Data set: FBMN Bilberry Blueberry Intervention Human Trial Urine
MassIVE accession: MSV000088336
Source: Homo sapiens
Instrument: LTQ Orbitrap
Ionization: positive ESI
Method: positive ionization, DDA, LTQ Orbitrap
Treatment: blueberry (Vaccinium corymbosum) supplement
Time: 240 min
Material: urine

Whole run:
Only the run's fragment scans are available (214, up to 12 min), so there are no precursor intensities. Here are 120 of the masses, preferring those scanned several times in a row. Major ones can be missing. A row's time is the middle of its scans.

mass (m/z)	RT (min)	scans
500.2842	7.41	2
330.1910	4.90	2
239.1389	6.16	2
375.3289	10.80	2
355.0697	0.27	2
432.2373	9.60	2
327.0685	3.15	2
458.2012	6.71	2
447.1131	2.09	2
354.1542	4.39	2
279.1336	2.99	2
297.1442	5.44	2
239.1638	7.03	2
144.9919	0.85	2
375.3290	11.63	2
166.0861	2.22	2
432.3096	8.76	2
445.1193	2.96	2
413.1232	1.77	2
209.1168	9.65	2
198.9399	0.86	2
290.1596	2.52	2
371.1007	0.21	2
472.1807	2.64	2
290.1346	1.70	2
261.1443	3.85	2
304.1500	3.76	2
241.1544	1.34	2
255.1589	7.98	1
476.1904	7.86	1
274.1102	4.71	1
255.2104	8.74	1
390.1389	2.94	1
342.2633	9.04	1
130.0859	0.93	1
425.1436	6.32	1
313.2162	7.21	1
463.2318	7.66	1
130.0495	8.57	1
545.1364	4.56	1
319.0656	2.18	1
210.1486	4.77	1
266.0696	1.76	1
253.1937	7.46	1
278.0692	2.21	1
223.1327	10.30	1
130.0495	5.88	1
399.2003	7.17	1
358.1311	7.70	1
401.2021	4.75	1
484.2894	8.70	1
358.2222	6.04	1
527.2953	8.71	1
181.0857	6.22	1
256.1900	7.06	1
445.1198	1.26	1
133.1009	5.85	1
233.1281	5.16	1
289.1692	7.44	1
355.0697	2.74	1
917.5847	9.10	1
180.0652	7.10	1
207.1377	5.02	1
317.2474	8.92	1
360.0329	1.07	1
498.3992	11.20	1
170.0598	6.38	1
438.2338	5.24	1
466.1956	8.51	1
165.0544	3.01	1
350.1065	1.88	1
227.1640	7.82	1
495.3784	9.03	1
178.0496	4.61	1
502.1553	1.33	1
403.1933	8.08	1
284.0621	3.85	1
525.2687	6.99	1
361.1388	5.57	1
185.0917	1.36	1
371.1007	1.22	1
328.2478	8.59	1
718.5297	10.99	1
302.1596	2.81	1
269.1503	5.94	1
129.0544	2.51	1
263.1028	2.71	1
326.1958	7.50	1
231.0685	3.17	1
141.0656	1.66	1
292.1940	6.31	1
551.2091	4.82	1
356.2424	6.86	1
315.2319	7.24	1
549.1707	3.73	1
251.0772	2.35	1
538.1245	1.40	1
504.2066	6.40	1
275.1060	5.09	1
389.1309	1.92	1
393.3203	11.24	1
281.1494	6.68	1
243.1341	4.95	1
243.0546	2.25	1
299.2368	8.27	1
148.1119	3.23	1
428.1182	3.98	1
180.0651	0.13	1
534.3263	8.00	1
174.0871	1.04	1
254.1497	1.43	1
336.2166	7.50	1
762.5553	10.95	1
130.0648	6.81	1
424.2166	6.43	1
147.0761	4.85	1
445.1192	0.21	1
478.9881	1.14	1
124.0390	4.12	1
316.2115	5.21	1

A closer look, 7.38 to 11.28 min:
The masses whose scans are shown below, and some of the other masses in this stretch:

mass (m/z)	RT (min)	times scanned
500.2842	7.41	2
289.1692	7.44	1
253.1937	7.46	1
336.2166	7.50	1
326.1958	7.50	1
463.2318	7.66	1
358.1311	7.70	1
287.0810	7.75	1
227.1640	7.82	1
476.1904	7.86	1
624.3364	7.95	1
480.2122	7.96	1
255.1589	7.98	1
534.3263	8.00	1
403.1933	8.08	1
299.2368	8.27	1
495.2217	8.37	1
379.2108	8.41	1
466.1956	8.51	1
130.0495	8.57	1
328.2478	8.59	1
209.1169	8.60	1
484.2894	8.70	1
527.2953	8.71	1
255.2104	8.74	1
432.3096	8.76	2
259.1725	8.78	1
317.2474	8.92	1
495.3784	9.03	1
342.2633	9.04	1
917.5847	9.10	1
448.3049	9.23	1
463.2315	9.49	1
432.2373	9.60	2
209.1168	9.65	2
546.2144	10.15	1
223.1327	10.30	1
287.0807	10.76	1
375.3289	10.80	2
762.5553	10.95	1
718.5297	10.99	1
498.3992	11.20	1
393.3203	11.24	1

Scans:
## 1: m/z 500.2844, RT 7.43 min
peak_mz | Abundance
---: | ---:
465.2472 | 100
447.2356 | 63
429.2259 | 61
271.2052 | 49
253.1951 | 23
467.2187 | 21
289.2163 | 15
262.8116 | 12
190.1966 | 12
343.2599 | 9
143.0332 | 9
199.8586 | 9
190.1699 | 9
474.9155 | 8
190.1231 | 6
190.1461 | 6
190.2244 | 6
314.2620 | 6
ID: Ion C25H42NO9+, likely [M+NH4]+ of C25H38O9; structure open.
Ranked candidates for C25H38O9 [M+NH4]+:
  11-beta-hydroxyandrosterone-3-glucuronide, CC12CC(O)C3C(CCC4CC(OC5OC(C(=O)O)C(O)C(O)C5O)CCC43C)C1CCC2=O, p=0.28
  CC12CC(O)C3C(CCC4CC(OC(=O)C(O)C(O)C(O)C(O)C=O)CCC43C)C1CCC2=O, p=0.05
  something else, p=0.67
Peak formulas, by exact mass:
  m/z 465.2472 C25H37O8+ (loss of H2O + NH3)
  m/z 447.2356 C25H35O7+ (loss of 2 H2O + NH3)
  m/z 429.2259 C25H33O6+
  m/z 289.2163 C19H29O2+
  m/z 271.2052 C19H27O+
  m/z 253.1951 C19H25+
  m/z 190.1231 C12H16NO+

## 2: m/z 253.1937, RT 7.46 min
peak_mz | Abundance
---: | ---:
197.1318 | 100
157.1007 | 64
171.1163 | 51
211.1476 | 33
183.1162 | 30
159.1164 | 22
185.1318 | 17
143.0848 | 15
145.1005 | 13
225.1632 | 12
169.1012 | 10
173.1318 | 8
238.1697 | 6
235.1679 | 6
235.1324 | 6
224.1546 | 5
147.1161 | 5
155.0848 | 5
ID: Ion formula C19H25+; adduct and structure open. May be an in-source fragment.
Peak formulas, by exact mass:
  m/z 225.1632 C17H21+ (loss of C2H4)
  m/z 211.1476 C16H19+ (loss of C3H6)
  m/z 197.1318 C15H17+ (loss of C4H8)
  m/z 185.1318 C14H17+ (loss of C5H8)
  m/z 183.1162 C14H15+ (loss of C5H10)
  m/z 173.1318 C13H17+ (loss of C6H8)
  m/z 171.1163 C13H15+ (loss of C6H10)
  m/z 169.1012 C13H13+ (loss of C6H12)
  m/z 159.1164 C12H15+ (loss of C7H10)
  m/z 157.1007 C12H13+ (loss of C7H12)
  m/z 155.0848 C12H11+ (loss of C7H14)
  m/z 147.1161 C11H15+ (loss of C8H10)
  m/z 145.1005 C11H13+ (loss of C8H12)
  m/z 143.0848 C11H11+ (loss of C8H14)

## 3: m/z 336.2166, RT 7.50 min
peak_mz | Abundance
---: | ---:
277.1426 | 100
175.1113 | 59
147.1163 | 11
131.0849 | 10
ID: Ion formula C19H30NO4+; adduct and structure open.
Peak formulas, by exact mass:
  m/z 277.1426 C16H21O4+ (loss of C3H9N)
  m/z 175.1113 C12H15O+ (loss of C7H15NO3)
  m/z 147.1163 C11H15+ (loss of C8H15NO4)
  m/z 131.0849 C10H11+

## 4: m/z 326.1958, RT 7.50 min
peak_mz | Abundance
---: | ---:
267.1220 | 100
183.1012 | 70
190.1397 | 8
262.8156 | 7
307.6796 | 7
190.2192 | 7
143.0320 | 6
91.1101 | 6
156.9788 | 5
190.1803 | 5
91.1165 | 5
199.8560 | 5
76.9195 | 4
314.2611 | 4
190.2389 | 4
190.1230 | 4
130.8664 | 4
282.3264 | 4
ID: Best ion formula, uncertain: C17H28NO5+. A better scan would help confirm this.
Peak formulas, by exact mass:
  m/z 267.1220 C14H19O5+ (loss of C3H9N)
  m/z 190.1803 C10H24NO2+ (loss of C7H4O3)
  m/z 190.1230 C12H16NO+ (loss of C5H12O4)
  m/z 183.1012 C10H15O3+ (loss of C7H13NO2)

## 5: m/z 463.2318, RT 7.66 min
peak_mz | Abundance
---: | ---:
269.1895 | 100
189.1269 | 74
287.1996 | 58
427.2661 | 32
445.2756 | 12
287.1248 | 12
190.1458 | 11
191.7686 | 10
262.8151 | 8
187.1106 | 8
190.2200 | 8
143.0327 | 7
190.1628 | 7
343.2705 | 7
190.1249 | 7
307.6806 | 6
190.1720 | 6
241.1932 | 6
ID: Ion C25H35O8+, likely [M+H]+ of C25H34O8; structure open. A better scan would help confirm this.
Ranked candidates for C25H34O8 [M+H]+:
  CC12CCC3C(CC=C4C=C(OC5OC(C(=O)O)C(O)C(O)C5O)CCC43C)C1CCC2=O, p=0.24
  6-dehydrotestosterone 17-glucosiduronic acid, CC12CCC(=O)C=C1C=CC1C2CCC2(C)C(OC3OC(C(=O)O)C(O)C(O)C3O)CCC12, p=0.05
  something else, p=0.71
Peak formulas, by exact mass:
  m/z 287.1996 C19H27O2+ (loss of C6H8O6)
  m/z 269.1895 C19H25O+ (loss of C6H10O7)
  m/z 189.1269 C13H17O+
  m/z 187.1106 C13H15O+

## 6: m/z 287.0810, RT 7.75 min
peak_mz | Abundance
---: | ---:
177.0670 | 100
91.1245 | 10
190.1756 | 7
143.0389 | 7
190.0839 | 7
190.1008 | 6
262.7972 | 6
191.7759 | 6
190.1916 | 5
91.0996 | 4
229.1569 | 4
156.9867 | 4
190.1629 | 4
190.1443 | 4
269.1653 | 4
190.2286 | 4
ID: Tentatively CCC1(COP(C)(=O)OC)COP(C)(=O)OC1 (C9H20O6P2, [M+H]+). A better scan would help confirm this.
Ranked candidates for C9H20O6P2 [M+H]+:
  CCC1(COP(C)(=O)OC)COP(C)(=O)OC1, p=0.65
  something else, p=0.35
Peak formulas, by exact mass:
  m/z 177.0670 C7H14O3P+ (loss of C2H7O3P)

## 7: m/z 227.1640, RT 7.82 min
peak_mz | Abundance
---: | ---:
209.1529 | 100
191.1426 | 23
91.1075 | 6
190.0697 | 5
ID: Ion C13H23O3+, likely [M+H]+ of C13H22O3; structure open.
Peak formulas, by exact mass:
  m/z 209.1529 C13H21O2+ (loss of H2O)
  m/z 191.1426 C13H19O+ (loss of 2 H2O)

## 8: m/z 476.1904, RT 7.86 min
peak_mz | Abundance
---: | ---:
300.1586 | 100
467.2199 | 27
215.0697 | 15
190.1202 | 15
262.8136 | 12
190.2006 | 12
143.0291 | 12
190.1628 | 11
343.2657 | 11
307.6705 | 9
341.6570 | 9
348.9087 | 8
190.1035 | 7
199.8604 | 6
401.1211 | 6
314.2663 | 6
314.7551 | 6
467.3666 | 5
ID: Best ion formula, uncertain: C24H30NO9+. A better scan would help confirm this.
Peak formulas, by exact mass:
  m/z 401.1211 C21H21O8+ (loss of C3H9NO)
  m/z 300.1586 C18H22NO3+ (loss of C6H8O6)
  m/z 215.0697 C13H11O3+

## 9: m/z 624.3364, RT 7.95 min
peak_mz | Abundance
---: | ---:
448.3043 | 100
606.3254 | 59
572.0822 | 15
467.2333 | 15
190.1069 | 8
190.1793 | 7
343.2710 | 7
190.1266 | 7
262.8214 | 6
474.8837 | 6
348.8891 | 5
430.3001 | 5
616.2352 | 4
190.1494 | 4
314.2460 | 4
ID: Best ion formula, uncertain: C32H50NO11+.
Peak formulas, by exact mass:
  m/z 606.3254 C32H48NO10+ (loss of H2O)
  m/z 448.3043 C26H42NO5+ (loss of C6H8O6)
  m/z 314.2460 C21H32NO+
  m/z 190.1793 C10H24NO2+
  m/z 190.1069 C8H16NO4+

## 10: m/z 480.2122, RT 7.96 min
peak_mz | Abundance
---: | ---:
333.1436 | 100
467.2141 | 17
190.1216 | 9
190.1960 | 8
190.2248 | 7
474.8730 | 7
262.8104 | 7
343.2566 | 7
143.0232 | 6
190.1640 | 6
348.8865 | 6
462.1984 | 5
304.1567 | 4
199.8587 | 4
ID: Best ion formula, uncertain: C26H30N3O6+.
Peak formulas, by exact mass:
  m/z 333.1436 C17H21N2O5+ (loss of C9H9NO)
  m/z 190.1216 C12H16NO+

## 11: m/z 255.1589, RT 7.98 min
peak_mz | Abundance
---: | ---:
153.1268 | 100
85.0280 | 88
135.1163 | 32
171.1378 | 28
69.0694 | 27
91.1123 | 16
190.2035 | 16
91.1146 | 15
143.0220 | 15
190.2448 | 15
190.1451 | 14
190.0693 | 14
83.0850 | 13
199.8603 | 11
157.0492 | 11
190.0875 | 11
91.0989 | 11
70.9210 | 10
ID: Ion C14H23O4+, likely [M+H]+ of C14H22O4; structure open.
Peak formulas, by exact mass:
  m/z 171.1378 C10H19O2+ (loss of C4H4O2)
  m/z 157.0492 C7H9O4+ (loss of C7H14)
  m/z 153.1268 C10H17O+ (loss of C4H6O3)
  m/z 135.1163 C10H15+ (loss of C4H8O4)
  m/z 85.0280 C4H5O2+ (loss of C10H18O2)
  m/z 83.0850 C6H11+ (loss of C8H12O4)
  m/z 69.0694 C5H9+ (loss of C9H14O4)

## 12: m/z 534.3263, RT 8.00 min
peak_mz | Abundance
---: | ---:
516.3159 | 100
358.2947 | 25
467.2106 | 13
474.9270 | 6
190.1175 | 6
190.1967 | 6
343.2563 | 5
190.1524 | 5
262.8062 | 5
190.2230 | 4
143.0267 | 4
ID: Best ion formula, uncertain: C26H48NO10+. A better scan would help confirm this.
Peak formulas, by exact mass:
  m/z 516.3159 C26H46NO9+ (loss of H2O)
  m/z 358.2947 C20H40NO4+ (loss of C6H8O6)

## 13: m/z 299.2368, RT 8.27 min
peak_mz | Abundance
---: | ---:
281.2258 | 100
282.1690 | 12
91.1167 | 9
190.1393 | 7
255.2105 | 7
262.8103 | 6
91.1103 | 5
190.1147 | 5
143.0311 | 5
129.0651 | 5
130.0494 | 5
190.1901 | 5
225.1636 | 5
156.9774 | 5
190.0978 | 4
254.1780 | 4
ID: Ion C21H31O+, likely [M+H]+ of C21H30O; structure open.
Peak formulas, by exact mass:
  m/z 281.2258 C21H29+ (loss of H2O)
  m/z 255.2105 C19H27+ (loss of C2H4O)
  m/z 225.1636 C17H21+ (loss of C4H10O)

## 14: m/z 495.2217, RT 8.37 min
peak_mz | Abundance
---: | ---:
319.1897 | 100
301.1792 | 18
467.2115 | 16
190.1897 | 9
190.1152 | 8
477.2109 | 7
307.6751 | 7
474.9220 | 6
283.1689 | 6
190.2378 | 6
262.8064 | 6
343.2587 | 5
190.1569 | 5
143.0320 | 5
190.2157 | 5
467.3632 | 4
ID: Ion C25H35O10+, likely [M+H]+ of C25H34O10; structure open.
Peak formulas, by exact mass:
  m/z 477.2109 C25H33O9+ (loss of H2O)
  m/z 319.1897 C19H27O4+ (loss of C6H8O6)
  m/z 301.1792 C19H25O3+ (loss of C6H10O7)
  m/z 283.1689 C19H23O2+

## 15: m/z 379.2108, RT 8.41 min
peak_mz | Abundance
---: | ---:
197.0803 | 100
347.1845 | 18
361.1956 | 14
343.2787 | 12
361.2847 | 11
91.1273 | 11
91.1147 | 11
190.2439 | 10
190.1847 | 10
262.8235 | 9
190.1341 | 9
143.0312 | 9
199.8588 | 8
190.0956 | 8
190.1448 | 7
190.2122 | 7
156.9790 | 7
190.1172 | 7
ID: Tentatively CCCCCCCCCC(=CC1=C(C)C(=O)C(OC)=C(OC)C1=O)C(=O)O (C21H30O6, [M+H]+). Class: Prenol lipids.
Ranked candidates for C21H30O6 [M+H]+:
  CCCCCCCCCC(=CC1=C(C)C(=O)C(OC)=C(OC)C1=O)C(=O)O, p=0.62
  something else, p=0.38
Peak formulas, by exact mass:
  m/z 347.1845 C20H27O5+ (loss of CH4O)
  m/z 197.0803 C10H13O4+ (loss of C11H18O2)

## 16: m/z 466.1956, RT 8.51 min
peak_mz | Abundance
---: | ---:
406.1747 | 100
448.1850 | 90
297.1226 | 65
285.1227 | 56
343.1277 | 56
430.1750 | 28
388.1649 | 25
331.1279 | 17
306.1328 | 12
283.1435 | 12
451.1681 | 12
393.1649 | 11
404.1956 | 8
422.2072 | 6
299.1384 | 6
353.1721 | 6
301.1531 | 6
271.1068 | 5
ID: Ion C25H28N3O6+, likely [M+H]+ of C25H27N3O6; structure open.
Ranked candidates for C25H27N3O6 [M+H]+:
  Uroerythrin, C=CC1=C(C)C(=O)N=C1C=c1[nH]c(=Cc2[nH]c(O)c(C)c2CCC(=O)O)c(CCC(=O)O)c1C, p=0.25
  C=CC1=C(C)C(=Cc2[nH]c(C=C3NC(=O)C(C)=C3CCC(=O)O)c(CCC(=O)O)c2C)NC1=O, p=0.23
  something else, p=0.52
Peak formulas, by exact mass:
  m/z 448.1850 C25H26N3O5+ (loss of H2O)
  m/z 430.1750 C25H24N3O4+ (loss of 2 H2O)
  m/z 422.2072 C24H28N3O4+ (loss of CO2)
  m/z 406.1747 C23H24N3O4+ (loss of C2H4O2)
  m/z 404.1956 C24H26N3O3+ (loss of CH2O3)
  m/z 388.1649 C23H22N3O3+ (loss of C2H6O3)
  m/z 343.1277 C18H19N2O5+ (loss of C7H9NO)
  m/z 331.1279 C17H19N2O5+ (loss of C8H9NO)
  m/z 306.1328 C16H20NO5+ (loss of C9H8N2O)
  m/z 301.1531 C17H21N2O3+ (loss of C8H7NO3)
  m/z 299.1384 C17H19N2O3+ (loss of C8H9NO3)
  m/z 297.1226 C17H17N2O3+ (loss of C8H11NO3)
  m/z 285.1227 C16H17N2O3+ (loss of C9H11NO3)
  m/z 283.1435 C17H19N2O2+ (loss of C8H9NO4)
  m/z 271.1068 C15H15N2O3+ (loss of C10H13NO3)

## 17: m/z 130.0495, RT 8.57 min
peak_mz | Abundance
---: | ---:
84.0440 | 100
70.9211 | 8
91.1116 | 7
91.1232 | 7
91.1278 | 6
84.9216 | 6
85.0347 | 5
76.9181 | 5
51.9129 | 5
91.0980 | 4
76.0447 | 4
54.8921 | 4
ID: Ion C5H8NO3+, likely [M+H]+ of C5H7NO3; structure open.
Peak formulas, by exact mass:
  m/z 84.0440 C4H6NO+ (loss of CH2O2)

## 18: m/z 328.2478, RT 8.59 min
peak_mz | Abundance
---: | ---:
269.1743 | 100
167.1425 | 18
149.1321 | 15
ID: Ion formula C18H34NO4+; adduct and structure open. Class: Fatty Acyls.
Peak formulas, by exact mass:
  m/z 269.1743 C15H25O4+ (loss of C3H9N)
  m/z 167.1425 C11H19O+ (loss of C7H15NO3)
  m/z 149.1321 C11H17+ (loss of C7H17NO4)

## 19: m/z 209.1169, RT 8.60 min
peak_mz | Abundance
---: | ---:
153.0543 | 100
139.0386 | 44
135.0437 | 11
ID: Ion formula C12H17O3+; adduct and structure open.
Peak formulas, by exact mass:
  m/z 153.0543 C8H9O3+ (loss of C4H8)
  m/z 139.0386 C7H7O3+ (loss of C5H10)
  m/z 135.0437 C8H7O2+ (loss of C4H10O)

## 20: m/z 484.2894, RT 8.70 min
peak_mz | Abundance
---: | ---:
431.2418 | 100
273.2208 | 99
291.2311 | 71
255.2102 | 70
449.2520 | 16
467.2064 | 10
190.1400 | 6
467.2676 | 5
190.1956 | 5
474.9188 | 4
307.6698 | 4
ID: Tentatively Androsterone glucuronide, CC12CCC3C(CCC4CC(OC5OC(C(=O)O)C(O)C(O)C5O)CCC43C)C1CCC2=O or a related isomer (C25H38O8, [M+NH4]+).
Peak formulas, by exact mass:
  m/z 449.2520 C25H37O7+ (loss of H2O + NH3)
  m/z 431.2418 C25H35O6+ (loss of 2 H2O + NH3)
  m/z 291.2311 C19H31O2+ (loss of C6H11NO6)
  m/z 273.2208 C19H29O+
  m/z 255.2102 C19H27+

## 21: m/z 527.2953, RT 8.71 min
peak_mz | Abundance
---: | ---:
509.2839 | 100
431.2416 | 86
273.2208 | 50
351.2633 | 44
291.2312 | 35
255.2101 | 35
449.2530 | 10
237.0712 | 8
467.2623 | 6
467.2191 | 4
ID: The ion is best explained as C26H43N2O9+.
Peak formulas, by exact mass:
  m/z 509.2839 C26H41N2O8+ (loss of H2O)
  m/z 467.2623 C25H39O8+ (loss of CH4N2O)
  m/z 449.2530 C25H37O7+ (loss of CH6N2O2)
  m/z 431.2416 C25H35O6+
  m/z 351.2633 C20H35N2O3+ (loss of C6H8O6)
  m/z 291.2312 C19H31O2+
  m/z 273.2208 C19H29O+
  m/z 255.2101 C19H27+
  m/z 237.0712 C7H13N2O7+

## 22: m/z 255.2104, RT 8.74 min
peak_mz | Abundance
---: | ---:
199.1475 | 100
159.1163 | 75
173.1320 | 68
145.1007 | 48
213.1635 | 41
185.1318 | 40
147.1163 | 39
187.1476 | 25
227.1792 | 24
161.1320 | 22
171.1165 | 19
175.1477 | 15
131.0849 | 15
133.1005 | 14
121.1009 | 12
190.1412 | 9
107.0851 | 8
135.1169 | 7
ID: Ion formula C19H27+; adduct and structure open.
Peak formulas, by exact mass:
  m/z 227.1792 C17H23+ (loss of C2H4)
  m/z 213.1635 C16H21+ (loss of C3H6)
  m/z 199.1475 C15H19+ (loss of C4H8)
  m/z 187.1476 C14H19+ (loss of C5H8)
  m/z 185.1318 C14H17+ (loss of C5H10)
  m/z 175.1477 C13H19+ (loss of C6H8)
  m/z 173.1320 C13H17+ (loss of C6H10)
  m/z 171.1165 C13H15+ (loss of C6H12)
  m/z 161.1320 C12H17+ (loss of C7H10)
  m/z 159.1163 C12H15+ (loss of C7H12)
  m/z 147.1163 C11H15+ (loss of C8H12)
  m/z 145.1007 C11H13+ (loss of C8H14)
  m/z 135.1169 C10H15+ (loss of C9H12)
  m/z 133.1005 C10H13+ (loss of C9H14)
  m/z 131.0849 C10H11+ (loss of C9H16)
  m/z 121.1009 C9H13+ (loss of C10H14)
  m/z 107.0851 C8H11+ (loss of C11H16)

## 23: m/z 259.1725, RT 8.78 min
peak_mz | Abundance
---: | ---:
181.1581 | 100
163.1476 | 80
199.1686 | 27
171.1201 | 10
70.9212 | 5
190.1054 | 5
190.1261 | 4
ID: Ranked ion formulas (unconfirmed): C14H27O2S+ 0.53. If C14H27O2S+: peaks explained: 199.1686 C12H23O2+, 181.1581 C12H21O+, 171.1201 C10H19S+, 163.1476 C12H19+.

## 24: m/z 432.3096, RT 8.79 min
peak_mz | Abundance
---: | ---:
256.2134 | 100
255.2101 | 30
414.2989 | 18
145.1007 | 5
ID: Ion formula C26H42NO4+; adduct and structure open. Much of the strong signal is not assigned to this ion.

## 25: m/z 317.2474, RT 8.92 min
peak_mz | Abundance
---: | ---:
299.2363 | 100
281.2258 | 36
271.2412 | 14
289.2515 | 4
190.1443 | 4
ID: Ion C21H33O2+, likely [M+H]+ of C21H32O2; structure open.
Ranked candidates for C21H32O2 [M+H]+:
  pregnenolone, CC(=O)C1CCC2C3CC=C4CC(O)CCC4(C)C3CCC12C, p=0.32
  CCC1CCC2C3CCC4CC(O)CCC4(C)C3=CC(=O)C12C, p=0.04
  CCC1CC2C3CC=C4CC(O)CCC4(C)C3CCC2(C)C1=O, p=0.04
  Aglawone, CC=C1C(=O)CC2C3CCC4CC(O)CCC4(C)C3CCC12C, p=0.03
  something else, p=0.57
Peak formulas, by exact mass:
  m/z 299.2363 C21H31O+ (loss of H2O)
  m/z 289.2515 C20H33O+ (loss of CO)
  m/z 281.2258 C21H29+ (loss of 2 H2O)
  m/z 271.2412 C20H31+ (loss of CH2O2)

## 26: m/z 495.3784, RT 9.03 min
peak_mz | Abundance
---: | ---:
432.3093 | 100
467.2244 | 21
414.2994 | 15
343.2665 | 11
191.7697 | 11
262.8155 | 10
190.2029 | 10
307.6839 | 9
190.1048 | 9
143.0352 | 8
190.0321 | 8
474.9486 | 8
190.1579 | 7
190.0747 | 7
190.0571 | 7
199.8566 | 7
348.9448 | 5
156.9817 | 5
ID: Best ion formula, uncertain: C28H51N2O5+.
Peak formulas, by exact mass:
  m/z 432.3093 C26H42NO4+
  m/z 414.2994 C26H40NO3+
  m/z 190.1579 C13H20N+

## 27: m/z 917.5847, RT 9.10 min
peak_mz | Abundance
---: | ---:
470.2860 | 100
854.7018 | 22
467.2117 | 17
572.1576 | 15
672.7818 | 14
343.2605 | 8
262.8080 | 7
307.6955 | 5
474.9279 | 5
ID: Ion C52H82N2NaO10+, likely [2M+Na]+ of C26H41NO5; structure open. Another ion of the same compound would help confirm this.
Peak formulas, by exact mass:
  m/z 470.2860 C26H41NNaO5+
  m/z 467.2117 C33H27N2O+
  m/z 343.2605 C21H36NaO2+

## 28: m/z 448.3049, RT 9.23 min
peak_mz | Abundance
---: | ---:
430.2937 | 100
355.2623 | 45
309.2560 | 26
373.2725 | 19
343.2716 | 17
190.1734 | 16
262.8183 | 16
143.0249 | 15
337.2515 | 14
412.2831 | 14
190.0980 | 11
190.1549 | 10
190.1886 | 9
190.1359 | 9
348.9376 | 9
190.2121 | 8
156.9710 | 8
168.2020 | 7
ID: Ion C26H42NO5+, likely [M+H]+ of C26H41NO5; structure open.
Ranked candidates for C26H41NO5 [M+H]+:
  7-oxo-glycolithocholate, CC(CCC(=O)NCC(=O)O)C1CCC2C3C(=O)CC4CC(O)CCC4(C)C3CCC12C, p=0.13
  something else, p=0.87
Peak formulas, by exact mass:
  m/z 430.2937 C26H40NO4+ (loss of H2O)
  m/z 412.2831 C26H38NO3+ (loss of 2 H2O)
  m/z 373.2725 C24H37O3+ (loss of C2H5NO2)
  m/z 355.2623 C24H35O2+ (loss of C2H7NO3)
  m/z 337.2515 C24H33O+
  m/z 309.2560 C23H33+ (loss of C3H9NO5)
  m/z 190.0980 C12H14O2+•

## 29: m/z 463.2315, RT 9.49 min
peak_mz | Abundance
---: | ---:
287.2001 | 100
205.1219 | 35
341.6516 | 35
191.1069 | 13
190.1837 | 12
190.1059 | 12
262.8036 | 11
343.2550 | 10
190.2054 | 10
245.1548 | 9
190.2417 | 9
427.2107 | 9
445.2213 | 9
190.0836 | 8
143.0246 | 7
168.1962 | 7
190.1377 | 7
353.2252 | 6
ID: Ion C25H35O8+, likely [M+H]+ of C25H34O8; structure open.
Peak formulas, by exact mass:
  m/z 445.2213 C25H33O7+ (loss of H2O)
  m/z 427.2107 C25H31O6+ (loss of 2 H2O)
  m/z 287.2001 C19H27O2+ (loss of C6H8O6)
  m/z 205.1219 C13H17O2+
  m/z 191.1069 C12H15O2+

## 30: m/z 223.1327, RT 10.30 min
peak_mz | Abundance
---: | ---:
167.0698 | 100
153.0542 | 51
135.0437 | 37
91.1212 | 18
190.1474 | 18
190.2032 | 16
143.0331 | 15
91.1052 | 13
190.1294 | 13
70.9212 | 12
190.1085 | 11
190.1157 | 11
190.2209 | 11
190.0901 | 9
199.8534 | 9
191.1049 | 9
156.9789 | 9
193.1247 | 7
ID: Ion C13H19O3+, likely [M+H]+ of C13H18O3; structure open. A better scan would help confirm this.
Peak formulas, by exact mass:
  m/z 167.0698 C9H11O3+ (loss of C4H8)
  m/z 153.0542 C8H9O3+ (loss of C5H10)
  m/z 135.0437 C8H7O2+ (loss of C5H12O)

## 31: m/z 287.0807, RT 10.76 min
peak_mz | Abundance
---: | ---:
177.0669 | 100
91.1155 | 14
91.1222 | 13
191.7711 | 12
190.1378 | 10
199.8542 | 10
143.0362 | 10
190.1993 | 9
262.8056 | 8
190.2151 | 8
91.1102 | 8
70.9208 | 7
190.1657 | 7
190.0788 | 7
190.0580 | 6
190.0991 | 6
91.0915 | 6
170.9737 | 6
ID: Best ion formula, uncertain: C9H21O6P2+.
Ranked candidates for C9H20O6P2 [M+H]+:
  CCC1(COP(C)(=O)OC)COP(C)(=O)OC1, p=0.38
  something else, p=0.62
Peak formulas, by exact mass:
  m/z 177.0669 C7H14O3P+ (loss of C2H7O3P)

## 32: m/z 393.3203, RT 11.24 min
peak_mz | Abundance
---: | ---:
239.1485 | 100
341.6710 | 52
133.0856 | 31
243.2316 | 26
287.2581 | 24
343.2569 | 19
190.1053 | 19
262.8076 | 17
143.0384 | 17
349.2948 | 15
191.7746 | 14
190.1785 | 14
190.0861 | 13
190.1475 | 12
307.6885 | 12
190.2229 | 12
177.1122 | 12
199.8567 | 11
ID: Ion C21H45O6+, likely [M+H]+ of C21H44O6; structure open. Much of the strong signal is not assigned to this ion.

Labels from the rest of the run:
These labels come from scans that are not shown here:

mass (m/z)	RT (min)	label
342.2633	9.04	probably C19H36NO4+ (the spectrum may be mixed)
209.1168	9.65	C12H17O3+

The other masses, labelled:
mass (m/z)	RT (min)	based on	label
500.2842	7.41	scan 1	probably C25H38O9 [M+NH4]+
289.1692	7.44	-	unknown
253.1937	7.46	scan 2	C19H25+
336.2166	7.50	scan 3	C19H30NO4+
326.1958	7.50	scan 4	tentatively C17H28NO5+
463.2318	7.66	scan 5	probably C25H34O8 [M+H]+
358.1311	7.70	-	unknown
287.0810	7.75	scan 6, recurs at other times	tentatively CCC1(COP(C)(=O)OC)COP(C)(=O)OC1, C9H20O6P2 [M+H]+, usually a lab contaminant (perhaps background, or a peak's tail)
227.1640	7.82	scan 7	probably C13H22O3 [M+H]+
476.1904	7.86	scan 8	tentatively C24H30NO9+
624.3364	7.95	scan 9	tentatively C32H50NO11+
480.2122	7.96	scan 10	tentatively C26H30N3O6+
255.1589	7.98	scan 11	probably C14H22O4 [M+H]+
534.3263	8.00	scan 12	tentatively C26H48NO10+
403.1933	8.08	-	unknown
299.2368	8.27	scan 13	probably C21H30O [M+H]+
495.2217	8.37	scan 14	probably C25H34O10 [M+H]+
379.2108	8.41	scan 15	tentatively CCCCCCCCCC(=CC1=C(C)C(=O)C(OC)=C(OC)C1=O)C(=O)O, C21H30O6 [M+H]+
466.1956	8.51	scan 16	probably C25H27N3O6 [M+H]+
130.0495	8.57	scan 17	probably C5H7NO3 [M+H]+
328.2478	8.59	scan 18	C18H34NO4+
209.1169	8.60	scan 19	C12H17O3+
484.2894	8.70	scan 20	tentatively Androsterone glucuronide or an isomer, C25H38O8 [M+NH4]+
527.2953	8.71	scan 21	C26H43N2O9+
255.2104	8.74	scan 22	C19H27+
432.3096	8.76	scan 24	probably C26H42NO4+ (the spectrum may be mixed)
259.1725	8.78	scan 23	unknown
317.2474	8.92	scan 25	probably C21H32O2 [M+H]+
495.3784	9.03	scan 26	tentatively C28H51N2O5+
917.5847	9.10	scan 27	probably C26H41NO5 [2M+Na]+
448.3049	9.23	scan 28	probably C26H41NO5 [M+H]+
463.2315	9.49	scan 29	probably C25H34O8 [M+H]+
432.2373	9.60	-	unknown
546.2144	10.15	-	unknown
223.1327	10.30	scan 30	probably C13H18O3 [M+H]+
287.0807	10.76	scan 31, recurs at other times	tentatively C9H21O6P2+ (perhaps background, or a peak's tail)
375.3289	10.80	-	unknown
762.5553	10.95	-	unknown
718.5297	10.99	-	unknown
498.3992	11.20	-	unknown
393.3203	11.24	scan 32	probably C21H44O6 [M+H]+ (the spectrum may be mixed)